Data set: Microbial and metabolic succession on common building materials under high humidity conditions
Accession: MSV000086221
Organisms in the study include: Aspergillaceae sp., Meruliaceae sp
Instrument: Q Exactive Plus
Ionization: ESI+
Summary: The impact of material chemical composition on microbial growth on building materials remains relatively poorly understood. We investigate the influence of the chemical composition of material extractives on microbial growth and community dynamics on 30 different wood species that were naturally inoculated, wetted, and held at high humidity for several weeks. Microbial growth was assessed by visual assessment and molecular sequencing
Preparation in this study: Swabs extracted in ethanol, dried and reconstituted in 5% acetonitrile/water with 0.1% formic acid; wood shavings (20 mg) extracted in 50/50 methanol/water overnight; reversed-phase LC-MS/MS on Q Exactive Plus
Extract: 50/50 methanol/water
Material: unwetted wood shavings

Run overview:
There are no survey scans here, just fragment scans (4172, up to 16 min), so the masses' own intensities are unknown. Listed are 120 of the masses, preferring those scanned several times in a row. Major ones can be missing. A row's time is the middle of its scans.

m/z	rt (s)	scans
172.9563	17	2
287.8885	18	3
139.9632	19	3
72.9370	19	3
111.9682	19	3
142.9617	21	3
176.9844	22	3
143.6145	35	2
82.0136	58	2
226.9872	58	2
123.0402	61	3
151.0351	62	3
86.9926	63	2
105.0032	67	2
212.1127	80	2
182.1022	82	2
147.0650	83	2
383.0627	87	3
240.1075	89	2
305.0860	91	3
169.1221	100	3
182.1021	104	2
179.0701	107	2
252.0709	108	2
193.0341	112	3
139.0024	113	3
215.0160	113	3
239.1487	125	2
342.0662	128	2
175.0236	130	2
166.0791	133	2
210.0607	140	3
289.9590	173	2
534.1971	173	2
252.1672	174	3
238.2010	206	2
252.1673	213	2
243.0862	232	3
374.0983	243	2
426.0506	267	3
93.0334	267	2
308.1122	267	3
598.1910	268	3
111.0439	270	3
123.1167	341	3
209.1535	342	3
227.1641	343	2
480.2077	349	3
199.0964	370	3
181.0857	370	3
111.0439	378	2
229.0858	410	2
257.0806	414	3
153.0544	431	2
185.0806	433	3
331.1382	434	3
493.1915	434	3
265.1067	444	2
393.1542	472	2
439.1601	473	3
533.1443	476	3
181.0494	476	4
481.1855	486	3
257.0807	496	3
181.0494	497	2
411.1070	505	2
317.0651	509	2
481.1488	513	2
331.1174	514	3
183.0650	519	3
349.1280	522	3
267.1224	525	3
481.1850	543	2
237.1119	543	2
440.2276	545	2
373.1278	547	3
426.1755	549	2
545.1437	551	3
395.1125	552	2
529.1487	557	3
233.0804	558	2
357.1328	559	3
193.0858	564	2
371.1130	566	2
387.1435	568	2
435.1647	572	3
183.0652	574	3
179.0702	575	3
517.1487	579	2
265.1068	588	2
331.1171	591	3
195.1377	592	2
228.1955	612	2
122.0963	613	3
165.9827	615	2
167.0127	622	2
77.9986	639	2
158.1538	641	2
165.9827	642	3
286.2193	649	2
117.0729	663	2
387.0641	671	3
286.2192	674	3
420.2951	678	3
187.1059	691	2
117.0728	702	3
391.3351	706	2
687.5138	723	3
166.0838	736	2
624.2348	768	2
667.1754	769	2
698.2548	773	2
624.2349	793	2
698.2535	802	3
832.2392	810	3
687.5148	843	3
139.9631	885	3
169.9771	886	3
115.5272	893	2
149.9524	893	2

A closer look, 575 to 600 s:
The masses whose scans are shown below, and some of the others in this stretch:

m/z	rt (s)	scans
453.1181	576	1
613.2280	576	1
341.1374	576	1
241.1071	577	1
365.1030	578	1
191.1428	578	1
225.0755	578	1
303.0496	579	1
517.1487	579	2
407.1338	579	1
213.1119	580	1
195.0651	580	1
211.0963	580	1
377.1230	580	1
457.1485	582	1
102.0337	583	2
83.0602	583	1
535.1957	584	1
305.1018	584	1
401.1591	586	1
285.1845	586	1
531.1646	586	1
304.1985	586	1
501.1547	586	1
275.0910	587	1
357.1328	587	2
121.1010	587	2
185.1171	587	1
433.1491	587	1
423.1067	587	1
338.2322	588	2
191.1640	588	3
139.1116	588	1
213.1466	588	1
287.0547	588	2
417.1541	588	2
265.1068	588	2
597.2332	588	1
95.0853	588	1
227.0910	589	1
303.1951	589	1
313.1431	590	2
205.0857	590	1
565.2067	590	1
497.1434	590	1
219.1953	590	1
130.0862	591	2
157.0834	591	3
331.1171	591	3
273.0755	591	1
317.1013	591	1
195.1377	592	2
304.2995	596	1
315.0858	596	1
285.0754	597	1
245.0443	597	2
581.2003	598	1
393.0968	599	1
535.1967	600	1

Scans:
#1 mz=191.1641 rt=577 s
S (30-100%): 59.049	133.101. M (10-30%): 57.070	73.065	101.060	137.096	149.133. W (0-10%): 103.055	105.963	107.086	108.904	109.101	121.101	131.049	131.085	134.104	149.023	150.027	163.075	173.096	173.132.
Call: Likely formula C10H22O3 ([M+H]+, ion C10H23O3+). Some main peaks are unassigned, so the spectrum may be mixed.

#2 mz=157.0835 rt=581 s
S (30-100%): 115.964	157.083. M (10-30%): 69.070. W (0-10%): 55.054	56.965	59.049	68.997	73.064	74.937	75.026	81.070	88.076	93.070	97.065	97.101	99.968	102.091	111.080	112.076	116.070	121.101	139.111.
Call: Ion formula probably C6H14NaO3+. Another ion of the same compound would help confirm this.

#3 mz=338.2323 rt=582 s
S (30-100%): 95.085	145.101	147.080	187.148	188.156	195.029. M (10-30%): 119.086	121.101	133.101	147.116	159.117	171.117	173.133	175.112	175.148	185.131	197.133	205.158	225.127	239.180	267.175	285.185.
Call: Likely formula C19H28O4 ([M+NH4]+, ion C19H32NO4+).
Annotated peaks:
- 285.185: C19H25O2+
- 267.175: C19H23O+
- 239.180: C18H23+
- 225.127: C16H17O+
- 205.158: C14H21O+
- 188.156: C14H20+•
- 187.148: C14H19+
- 175.148: C13H19+
- 175.112: C12H15O+
- 173.133: C13H17+
- 171.117: C13H15+
- 159.117: C12H15+
- 147.116: C11H15+
- 147.080: C10H11O+
- 145.101: C11H13+
- 133.101: C10H13+
- 121.101: C9H13+
- 119.086: C9H11+
- 95.085: C7H11+

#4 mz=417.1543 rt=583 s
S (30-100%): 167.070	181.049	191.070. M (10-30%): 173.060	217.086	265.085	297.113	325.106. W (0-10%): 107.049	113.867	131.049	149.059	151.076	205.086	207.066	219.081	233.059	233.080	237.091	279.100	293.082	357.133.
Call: Ion formula C22H25O8+; adduct and structure open. Class: Furanoid lignans.
Annotated peaks:
- 357.133: C20H21O6+
- 325.106: C19H17O5+
- 297.113: C18H17O4+
- 265.085: C17H13O3+
- 237.091: C16H13O2+
- 233.080: C13H13O4+
- 219.081: C16H11O+
- 217.086: C13H13O3+
- 207.066: C11H11O4+
- 205.086: C12H13O3+
- 191.070: C11H11O3+
- 181.049: C9H9O4+
- 173.060: C11H9O2+
- 167.070: C9H11O3+
- 131.049: C9H7O+
- 107.049: C7H7O+

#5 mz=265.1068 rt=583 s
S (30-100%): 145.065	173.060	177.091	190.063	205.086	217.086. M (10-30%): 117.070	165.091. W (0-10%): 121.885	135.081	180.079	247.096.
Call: Ion formula C14H17O5+; adduct and structure open.
Annotated peaks:
- 247.096: C14H15O4+
- 217.086: C13H13O3+
- 205.086: C12H13O3+
- 190.063: C11H10O3+•
- 177.091: C11H13O2+
- 173.060: C11H9O2+
- 165.091: C10H13O2+
- 145.065: C10H9O+
- 135.081: C9H11O+
- 117.070: C9H9+

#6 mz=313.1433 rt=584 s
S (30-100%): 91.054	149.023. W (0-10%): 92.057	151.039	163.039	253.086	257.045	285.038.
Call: Benzyl butyl phthalate, CCCCOC(=O)c1ccccc1C(=O)OCc1ccccc1 or a close isomer (C19H20O4, [M+H]+). Class: Benzene and substituted derivatives.
Annotated peaks:
- 253.086: C16H13O3+
- 163.039: C9H7O3+
- 149.023: C8H5O3+
- 91.054: C7H7+
Structure candidates for C19H20O4 [M+H]+, most likely first:
- Benzyl butyl phthalate, CCCCOC(=O)c1ccccc1C(=O)OCc1ccccc1, p=0.47
- none of these, p=0.53

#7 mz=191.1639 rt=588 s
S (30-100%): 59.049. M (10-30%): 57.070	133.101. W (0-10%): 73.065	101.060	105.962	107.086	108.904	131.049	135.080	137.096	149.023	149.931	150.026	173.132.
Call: Likely formula C10H22O3 ([M+H]+, ion C10H23O3+). Class: Organooxygen compounds.
Annotated peaks:
- 101.060: C5H9O2+
- 73.065: C4H9O+
- 59.049: C3H7O+
- 57.070: C4H9+
Structure candidates for C10H22O3 [M+H]+, most likely first:
- 1-(1-butoxypropan-2-yloxy)propan-2-ol, CCCCOCC(C)OCC(C)O, p=0.17
- 3-(3-butoxypropoxy)propan-1-ol, CCCCOCCCOCCCO (in silico), p=0.03
- none of these, p=0.80

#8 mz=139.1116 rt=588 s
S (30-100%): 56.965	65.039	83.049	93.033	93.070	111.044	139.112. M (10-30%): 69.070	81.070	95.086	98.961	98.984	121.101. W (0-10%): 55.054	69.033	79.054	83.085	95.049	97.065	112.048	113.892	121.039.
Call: Ion formula C9H15O+; adduct and structure open.

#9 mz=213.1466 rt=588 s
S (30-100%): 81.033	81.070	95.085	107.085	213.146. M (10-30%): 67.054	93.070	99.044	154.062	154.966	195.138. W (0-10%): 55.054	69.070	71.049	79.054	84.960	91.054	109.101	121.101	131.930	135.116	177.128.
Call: Likely formula C10H22O3 ([M+Na]+, ion C10H22NaO3+). Class: Organooxygen compounds. Another ion of the same compound would help confirm this.
Annotated peaks:
- 213.146: C10H22NaO3+ (precursor)
- 135.116: C10H15+
- 121.101: C9H13+
- 109.101: C8H13+
- 107.085: C8H11+
- 95.085: C7H11+
- 93.070: C7H9+
- 81.070: C6H9+
- 79.054: C6H7+
- 71.049: C4H7O+
- 69.070: C5H9+
- 67.054: C5H7+
- 55.054: C4H7+

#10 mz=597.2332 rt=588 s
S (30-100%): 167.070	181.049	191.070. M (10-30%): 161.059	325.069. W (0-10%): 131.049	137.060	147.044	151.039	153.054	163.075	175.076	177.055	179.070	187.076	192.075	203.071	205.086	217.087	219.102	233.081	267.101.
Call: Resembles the [M+H]+ spectrum of HDPP-syringaresinol (COc1cc(C(=O)C(CO)Oc2c(OC)cc(C3OCC4C(c5cc(OC)c(O)c(OC)c5)OCC34)cc2OC)cc(OC)c1O, m/z 643.2385); the precursor differs by -CH2O2. Ion C32H37O11+, neutral C32H36O11. Treat the relationship as a lead only.
Annotated peaks:
- 267.101: C17H15O3+
- 233.081: C13H13O4+
- 219.102: C13H15O3+
- 217.087: C13H13O3+
- 205.086: C12H13O3+
- 203.071: C12H11O3+
- 191.070: C11H11O3+
- 187.076: C12H11O2+
- 181.049: C9H9O4+
- 179.070: C10H11O3+
- 175.076: C11H11O2+
- 167.070: C9H11O3+
- 163.075: C10H11O2+
- 161.059: C10H9O2+
- 153.054: C8H9O3+
- 151.039: C8H7O3+
- 137.060: C8H9O2+
- 131.049: C9H7O+

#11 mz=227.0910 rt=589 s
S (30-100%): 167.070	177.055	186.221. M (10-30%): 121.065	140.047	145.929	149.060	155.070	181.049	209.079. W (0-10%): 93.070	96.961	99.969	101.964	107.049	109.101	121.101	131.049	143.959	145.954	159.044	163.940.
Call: Likely formula C11H14O5 ([M+H]+, ion C11H15O5+).
Annotated peaks:
- 181.049: C9H9O4+
- 177.055: C10H9O3+
- 167.070: C9H11O3+
- 159.044: C10H7O2+
- 155.070: C8H11O3+
- 149.060: C9H9O2+
- 140.047: C7H8O3+•
- 131.049: C9H7O+
- 121.101: C9H13+
- 121.065: C8H9O+
- 109.101: C8H13+
- 107.049: C7H7O+
- 93.070: C7H9+

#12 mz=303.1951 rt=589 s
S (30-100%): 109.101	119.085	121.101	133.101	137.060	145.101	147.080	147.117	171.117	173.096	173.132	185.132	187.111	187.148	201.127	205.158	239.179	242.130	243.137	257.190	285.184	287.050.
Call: Elutes with scan 3, and the two masses fit one molecule, C19H28O4, as [M+NH4]+ there and [M+H-H2O]+ here. That would make the ion C19H27O3+.
Annotated peaks:
- 285.184: C19H25O2+
- 257.190: C18H25O+
- 243.137: C16H19O2+
- 242.130: C16H18O2+•
- 239.179: C18H23+
- 205.158: C14H21O+
- 201.127: C14H17O+
- 187.148: C14H19+
- 187.111: C13H15O+
- 185.132: C14H17+
- 173.132: C13H17+
- 173.096: C12H13O+
- 171.117: C13H15+
- 147.117: C11H15+
- 147.080: C10H11O+
- 145.101: C11H13+
- 137.060: C8H9O2+
- 133.101: C10H13+
- 121.101: C9H13+
- 119.085: C9H11+
- 109.101: C8H13+

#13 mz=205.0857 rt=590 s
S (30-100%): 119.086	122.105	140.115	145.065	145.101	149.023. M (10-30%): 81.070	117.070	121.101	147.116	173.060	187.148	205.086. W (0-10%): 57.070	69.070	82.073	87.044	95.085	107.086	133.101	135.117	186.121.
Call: Ion formula C12H13O3+; adduct and structure open.
Annotated peaks:
- 205.086: C12H13O3+ (precursor)
- 173.060: C11H9O2+
- 149.023: C8H5O3+
- 145.065: C10H9O+
- 133.101: C10H13+
- 121.101: C9H13+
- 119.086: C9H11+
- 117.070: C9H9+
- 107.086: C8H11+
- 87.044: C4H7O2+
- 81.070: C6H9+
- 69.070: C5H9+
- 57.070: C4H9+
Structure candidates for C12H14O4 [M+H-H2O]+, most likely first:
- Monobutyl phthalate, CCCCOC(=O)c1ccccc1C(=O)O, p=0.12
- none of these, p=0.88

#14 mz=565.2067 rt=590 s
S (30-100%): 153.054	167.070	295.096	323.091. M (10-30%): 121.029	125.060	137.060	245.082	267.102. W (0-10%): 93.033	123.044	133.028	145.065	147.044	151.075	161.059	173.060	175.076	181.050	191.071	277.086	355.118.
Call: Ion formula probably C31H33O10+.
Annotated peaks:
- 355.118: C20H19O6+
- 323.091: C19H15O5+
- 295.096: C18H15O4+
- 277.086: C18H13O3+
- 267.102: C17H15O3+
- 245.082: C14H13O4+
- 191.071: C11H11O3+
- 181.050: C9H9O4+
- 175.076: C11H11O2+
- 173.060: C11H9O2+
- 167.070: C9H11O3+
- 161.059: C10H9O2+
- 153.054: C8H9O3+
- 151.075: C9H11O2+
- 147.044: C9H7O2+
- 145.065: C10H9O+
- 137.060: C8H9O2+
- 133.028: C8H5O2+
- 125.060: C7H9O2+
- 123.044: C7H7O2+
- 121.029: C7H5O2+
- 93.033: C6H5O+

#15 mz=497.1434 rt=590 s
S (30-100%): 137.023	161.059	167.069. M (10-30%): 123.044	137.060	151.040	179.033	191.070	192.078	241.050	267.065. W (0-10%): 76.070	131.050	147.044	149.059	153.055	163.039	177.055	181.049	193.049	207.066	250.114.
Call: Formula candidates: C26H25O10+ 0.60. Assuming C26H25O10+: assigned ions: 267.065 C16H11O4+, 241.050 C14H9O4+, 207.066 C11H11O4+, 193.049 C10H9O4+, 191.070 C11H11O3+, 181.049 C9H9O4+, 179.033 C9H7O4+, 177.055 C10H9O3+, 167.069 C9H11O3+, 163.039 C9H7O3+, 161.059 C10H9O2+, 153.055 C8H9O3+, 151.040 C8H7O3+, 149.059 C9H9O2+, 147.044 C9H7O2+, 137.060 C8H9O2+, 137.023 C7H5O3+, 131.050 C9H7O+, 123.044 C7H7O2+. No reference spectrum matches.

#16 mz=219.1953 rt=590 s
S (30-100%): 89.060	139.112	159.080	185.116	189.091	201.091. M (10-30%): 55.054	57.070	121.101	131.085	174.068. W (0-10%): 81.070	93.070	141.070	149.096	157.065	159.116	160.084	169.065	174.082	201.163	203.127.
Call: Ion formula probably C12H27O3+. Some main peaks are unassigned, so the spectrum may be mixed.

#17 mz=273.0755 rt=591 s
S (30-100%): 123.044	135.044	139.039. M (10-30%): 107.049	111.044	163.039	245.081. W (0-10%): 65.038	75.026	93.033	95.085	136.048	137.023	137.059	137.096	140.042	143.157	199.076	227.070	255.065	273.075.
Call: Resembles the [M+H]+ spectrum of Dihydrodaidzein (O=C1c2ccc(O)cc2OCC1c1ccc(O)cc1, m/z 257.0808); the precursor differs by +O. That gives C15H12O5 ([M+H]+). Probably an extra oxygen (hydroxylated or oxidized form); the site is not known. The link is tentative.
Annotated peaks:
- 273.075: C15H13O5+ (precursor)
- 255.065: C15H11O4+
- 245.081: C14H13O4+
- 227.070: C14H11O3+
- 199.076: C13H11O2+
- 163.039: C9H7O3+
- 139.039: C7H7O3+
- 137.059: C8H9O2+
- 137.023: C7H5O3+
- 135.044: C8H7O2+
- 123.044: C7H7O2+
- 111.044: C6H7O2+
- 107.049: C7H7O+
- 93.033: C6H5O+

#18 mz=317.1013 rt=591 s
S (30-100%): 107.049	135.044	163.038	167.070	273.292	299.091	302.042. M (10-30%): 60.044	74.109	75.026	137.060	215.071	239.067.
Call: Ion formula C17H17O6+; adduct and structure open.
Annotated peaks:
- 299.091: C17H15O5+
- 215.071: C13H11O3+
- 167.070: C9H11O3+
- 163.038: C9H7O3+
- 137.060: C8H9O2+
- 135.044: C8H7O2+
- 107.049: C7H7O+
Structure candidates for C17H16O6 [M+H]+, most likely first:
- violanone, COc1ccc(C2COc3cc(O)ccc3C2=O)c(OC)c1O, p=0.17
- Lespedeol C, COc1c(O)ccc(C2COc3cc(O)ccc3C2=O)c1OC, p=0.07
- COc1cc(O)c(C2COc3cc(O)ccc3C2=O)cc1OC, p=0.07
- none of these, p=0.69

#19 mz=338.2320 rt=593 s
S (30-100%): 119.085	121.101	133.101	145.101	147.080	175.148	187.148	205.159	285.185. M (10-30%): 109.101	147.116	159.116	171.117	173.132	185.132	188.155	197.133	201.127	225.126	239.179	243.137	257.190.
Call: Likely formula C19H28O4 ([M+NH4]+, ion C19H32NO4+).
Annotated peaks:
- 285.185: C19H25O2+
- 257.190: C18H25O+
- 243.137: C16H19O2+
- 239.179: C18H23+
- 225.126: C16H17O+
- 205.159: C14H21O+
- 188.155: C14H20+•
- 187.148: C14H19+
- 185.132: C14H17+
- 175.148: C13H19+
- 173.132: C13H17+
- 171.117: C13H15+
- 159.116: C12H15+
- 147.116: C11H15+
- 147.080: C10H11O+
- 145.101: C11H13+
- 133.101: C10H13+
- 121.101: C9H13+
- 119.085: C9H11+
- 109.101: C8H13+

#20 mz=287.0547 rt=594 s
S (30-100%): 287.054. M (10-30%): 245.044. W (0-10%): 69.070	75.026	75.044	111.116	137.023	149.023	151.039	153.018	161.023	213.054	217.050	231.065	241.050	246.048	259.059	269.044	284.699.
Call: Ion formula C15H11O6+; adduct and structure open.
Annotated peaks:
- 287.054: C15H11O6+ (precursor)
- 269.044: C15H9O5+
- 259.059: C14H11O5+
- 245.044: C13H9O5+
- 241.050: C14H9O4+
- 231.065: C13H11O4+
- 217.050: C12H9O4+
- 213.054: C13H9O3+
- 161.023: C9H5O3+
- 153.018: C7H5O4+
- 151.039: C8H7O3+
- 149.023: C8H5O3+
- 137.023: C7H5O3+

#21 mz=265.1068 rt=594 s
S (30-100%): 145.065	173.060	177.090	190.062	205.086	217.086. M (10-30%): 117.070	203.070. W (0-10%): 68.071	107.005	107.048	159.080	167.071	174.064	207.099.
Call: Ion formula C14H17O5+; adduct and structure open.
Annotated peaks:
- 217.086: C13H13O3+
- 205.086: C12H13O3+
- 203.070: C12H11O3+
- 190.062: C11H10O3+•
- 177.090: C11H13O2+
- 173.060: C11H9O2+
- 167.071: C9H11O3+
- 159.080: C11H11O+
- 145.065: C10H9O+
- 117.070: C9H9+
- 107.048: C7H7O+

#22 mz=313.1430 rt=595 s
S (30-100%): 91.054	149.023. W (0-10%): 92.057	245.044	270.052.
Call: Benzyl butyl phthalate, CCCCOC(=O)c1ccccc1C(=O)OCc1ccccc1 or a close isomer (C19H20O4, [M+H]+). Class: Benzene and substituted derivatives.
Annotated peaks:
- 149.023: C8H5O3+
- 91.054: C7H7+
Structure candidates for C19H20O4 [M+H]+, most likely first:
- Benzyl butyl phthalate, CCCCOC(=O)c1ccccc1C(=O)OCc1ccccc1, p=0.48
- none of these, p=0.52

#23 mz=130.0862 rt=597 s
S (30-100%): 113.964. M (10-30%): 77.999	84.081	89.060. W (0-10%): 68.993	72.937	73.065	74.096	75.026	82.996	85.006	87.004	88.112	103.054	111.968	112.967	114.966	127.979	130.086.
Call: Likely formula C6H11NO2 ([M+H]+, ion C6H12NO2+). Some main peaks are unassigned, so the spectrum may be mixed.

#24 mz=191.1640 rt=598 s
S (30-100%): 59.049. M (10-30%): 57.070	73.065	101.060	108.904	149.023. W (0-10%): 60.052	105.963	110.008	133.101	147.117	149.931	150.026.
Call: Likely formula C10H22O3 ([M+H]+, ion C10H23O3+). Class: Organooxygen compounds.
Annotated peaks:
- 101.060: C5H9O2+
- 73.065: C4H9O+
- 59.049: C3H7O+
- 57.070: C4H9+
Structure candidates for C10H22O3 [M+H]+, most likely first:
- 1-(1-butoxypropan-2-yloxy)propan-2-ol, CCCCOCC(C)OCC(C)O, p=0.17
- 3-(3-butoxypropoxy)propan-1-ol, CCCCOCCCOCCCO (in silico), p=0.03
- none of these, p=0.80

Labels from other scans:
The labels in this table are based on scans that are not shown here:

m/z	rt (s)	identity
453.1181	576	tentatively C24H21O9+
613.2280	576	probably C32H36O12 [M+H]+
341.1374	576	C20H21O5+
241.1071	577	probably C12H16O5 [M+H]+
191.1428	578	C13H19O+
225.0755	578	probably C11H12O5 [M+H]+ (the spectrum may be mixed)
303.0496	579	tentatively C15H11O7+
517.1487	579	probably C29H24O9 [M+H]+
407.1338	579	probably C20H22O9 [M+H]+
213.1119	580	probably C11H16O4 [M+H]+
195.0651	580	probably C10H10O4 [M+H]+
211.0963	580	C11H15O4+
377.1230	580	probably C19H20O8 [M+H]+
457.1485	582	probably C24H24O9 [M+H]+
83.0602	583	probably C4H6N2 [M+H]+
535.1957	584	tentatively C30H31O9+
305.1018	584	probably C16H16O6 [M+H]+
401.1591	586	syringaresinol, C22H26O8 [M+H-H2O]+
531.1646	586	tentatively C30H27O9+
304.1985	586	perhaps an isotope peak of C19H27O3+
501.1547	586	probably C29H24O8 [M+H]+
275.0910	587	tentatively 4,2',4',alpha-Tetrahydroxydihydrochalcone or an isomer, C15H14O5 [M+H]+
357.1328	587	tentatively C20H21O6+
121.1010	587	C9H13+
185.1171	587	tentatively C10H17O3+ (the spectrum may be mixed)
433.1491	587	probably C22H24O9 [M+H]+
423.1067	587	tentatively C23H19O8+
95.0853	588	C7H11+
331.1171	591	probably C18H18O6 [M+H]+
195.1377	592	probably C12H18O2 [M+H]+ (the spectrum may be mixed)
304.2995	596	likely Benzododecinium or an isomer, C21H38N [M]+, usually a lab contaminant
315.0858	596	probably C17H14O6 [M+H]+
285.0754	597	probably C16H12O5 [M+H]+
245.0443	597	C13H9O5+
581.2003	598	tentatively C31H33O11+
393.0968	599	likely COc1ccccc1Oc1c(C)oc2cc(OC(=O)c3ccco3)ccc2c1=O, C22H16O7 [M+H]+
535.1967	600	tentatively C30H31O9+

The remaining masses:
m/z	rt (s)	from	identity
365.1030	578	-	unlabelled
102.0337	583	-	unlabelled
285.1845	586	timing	probably [M+H-2H2O]+ of the molecule that gives 338.2322 (C19H28O4)
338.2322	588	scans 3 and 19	probably C19H28O4 [M+NH4]+
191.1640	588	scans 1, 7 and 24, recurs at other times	probably C10H22O3 [M+H]+ (the spectrum may be mixed) (perhaps background, or a peak's tail)
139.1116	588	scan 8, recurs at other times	probably C9H15O+ (perhaps background, or a peak's tail)
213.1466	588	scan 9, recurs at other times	probably C10H22O3 [M+Na]+ (perhaps background, or a peak's tail)
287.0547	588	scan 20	C15H11O6+
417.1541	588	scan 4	C22H25O8+
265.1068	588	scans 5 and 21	C14H17O5+
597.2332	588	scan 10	probably C32H36O11 [M+H]+
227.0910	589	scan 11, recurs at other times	probably C11H14O5 [M+H]+ (perhaps background, or a peak's tail)
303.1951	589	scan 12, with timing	probably [M+H-H2O]+ of the molecule that gives 338.2322 (C19H28O4)
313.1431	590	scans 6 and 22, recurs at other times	Benzyl butyl phthalate or an isomer, C19H20O4 [M+H]+, usually a lab contaminant (perhaps background, or a peak's tail)
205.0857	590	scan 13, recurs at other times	C12H13O3+ (perhaps background, or a peak's tail)
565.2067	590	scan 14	tentatively C31H33O10+
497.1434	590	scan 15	unlabelled
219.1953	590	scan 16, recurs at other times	tentatively C12H27O3+ (the spectrum may be mixed) (perhaps background, or a peak's tail)
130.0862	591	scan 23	probably C6H11NO2 [M+H]+ (the spectrum may be mixed)
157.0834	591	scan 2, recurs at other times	tentatively C6H14NaO3+ (perhaps background, or a peak's tail)
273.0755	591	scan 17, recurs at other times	probably C15H12O5 [M+H]+ (perhaps background, or a peak's tail)
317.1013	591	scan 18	C17H17O6+

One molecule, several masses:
- At 588 s, 3 masses probably come from one molecule, C19H28O4: 338.2322 [M+NH4]+, 303.1951 [M+H-H2O]+ and 285.1845 [M+H-2H2O]+.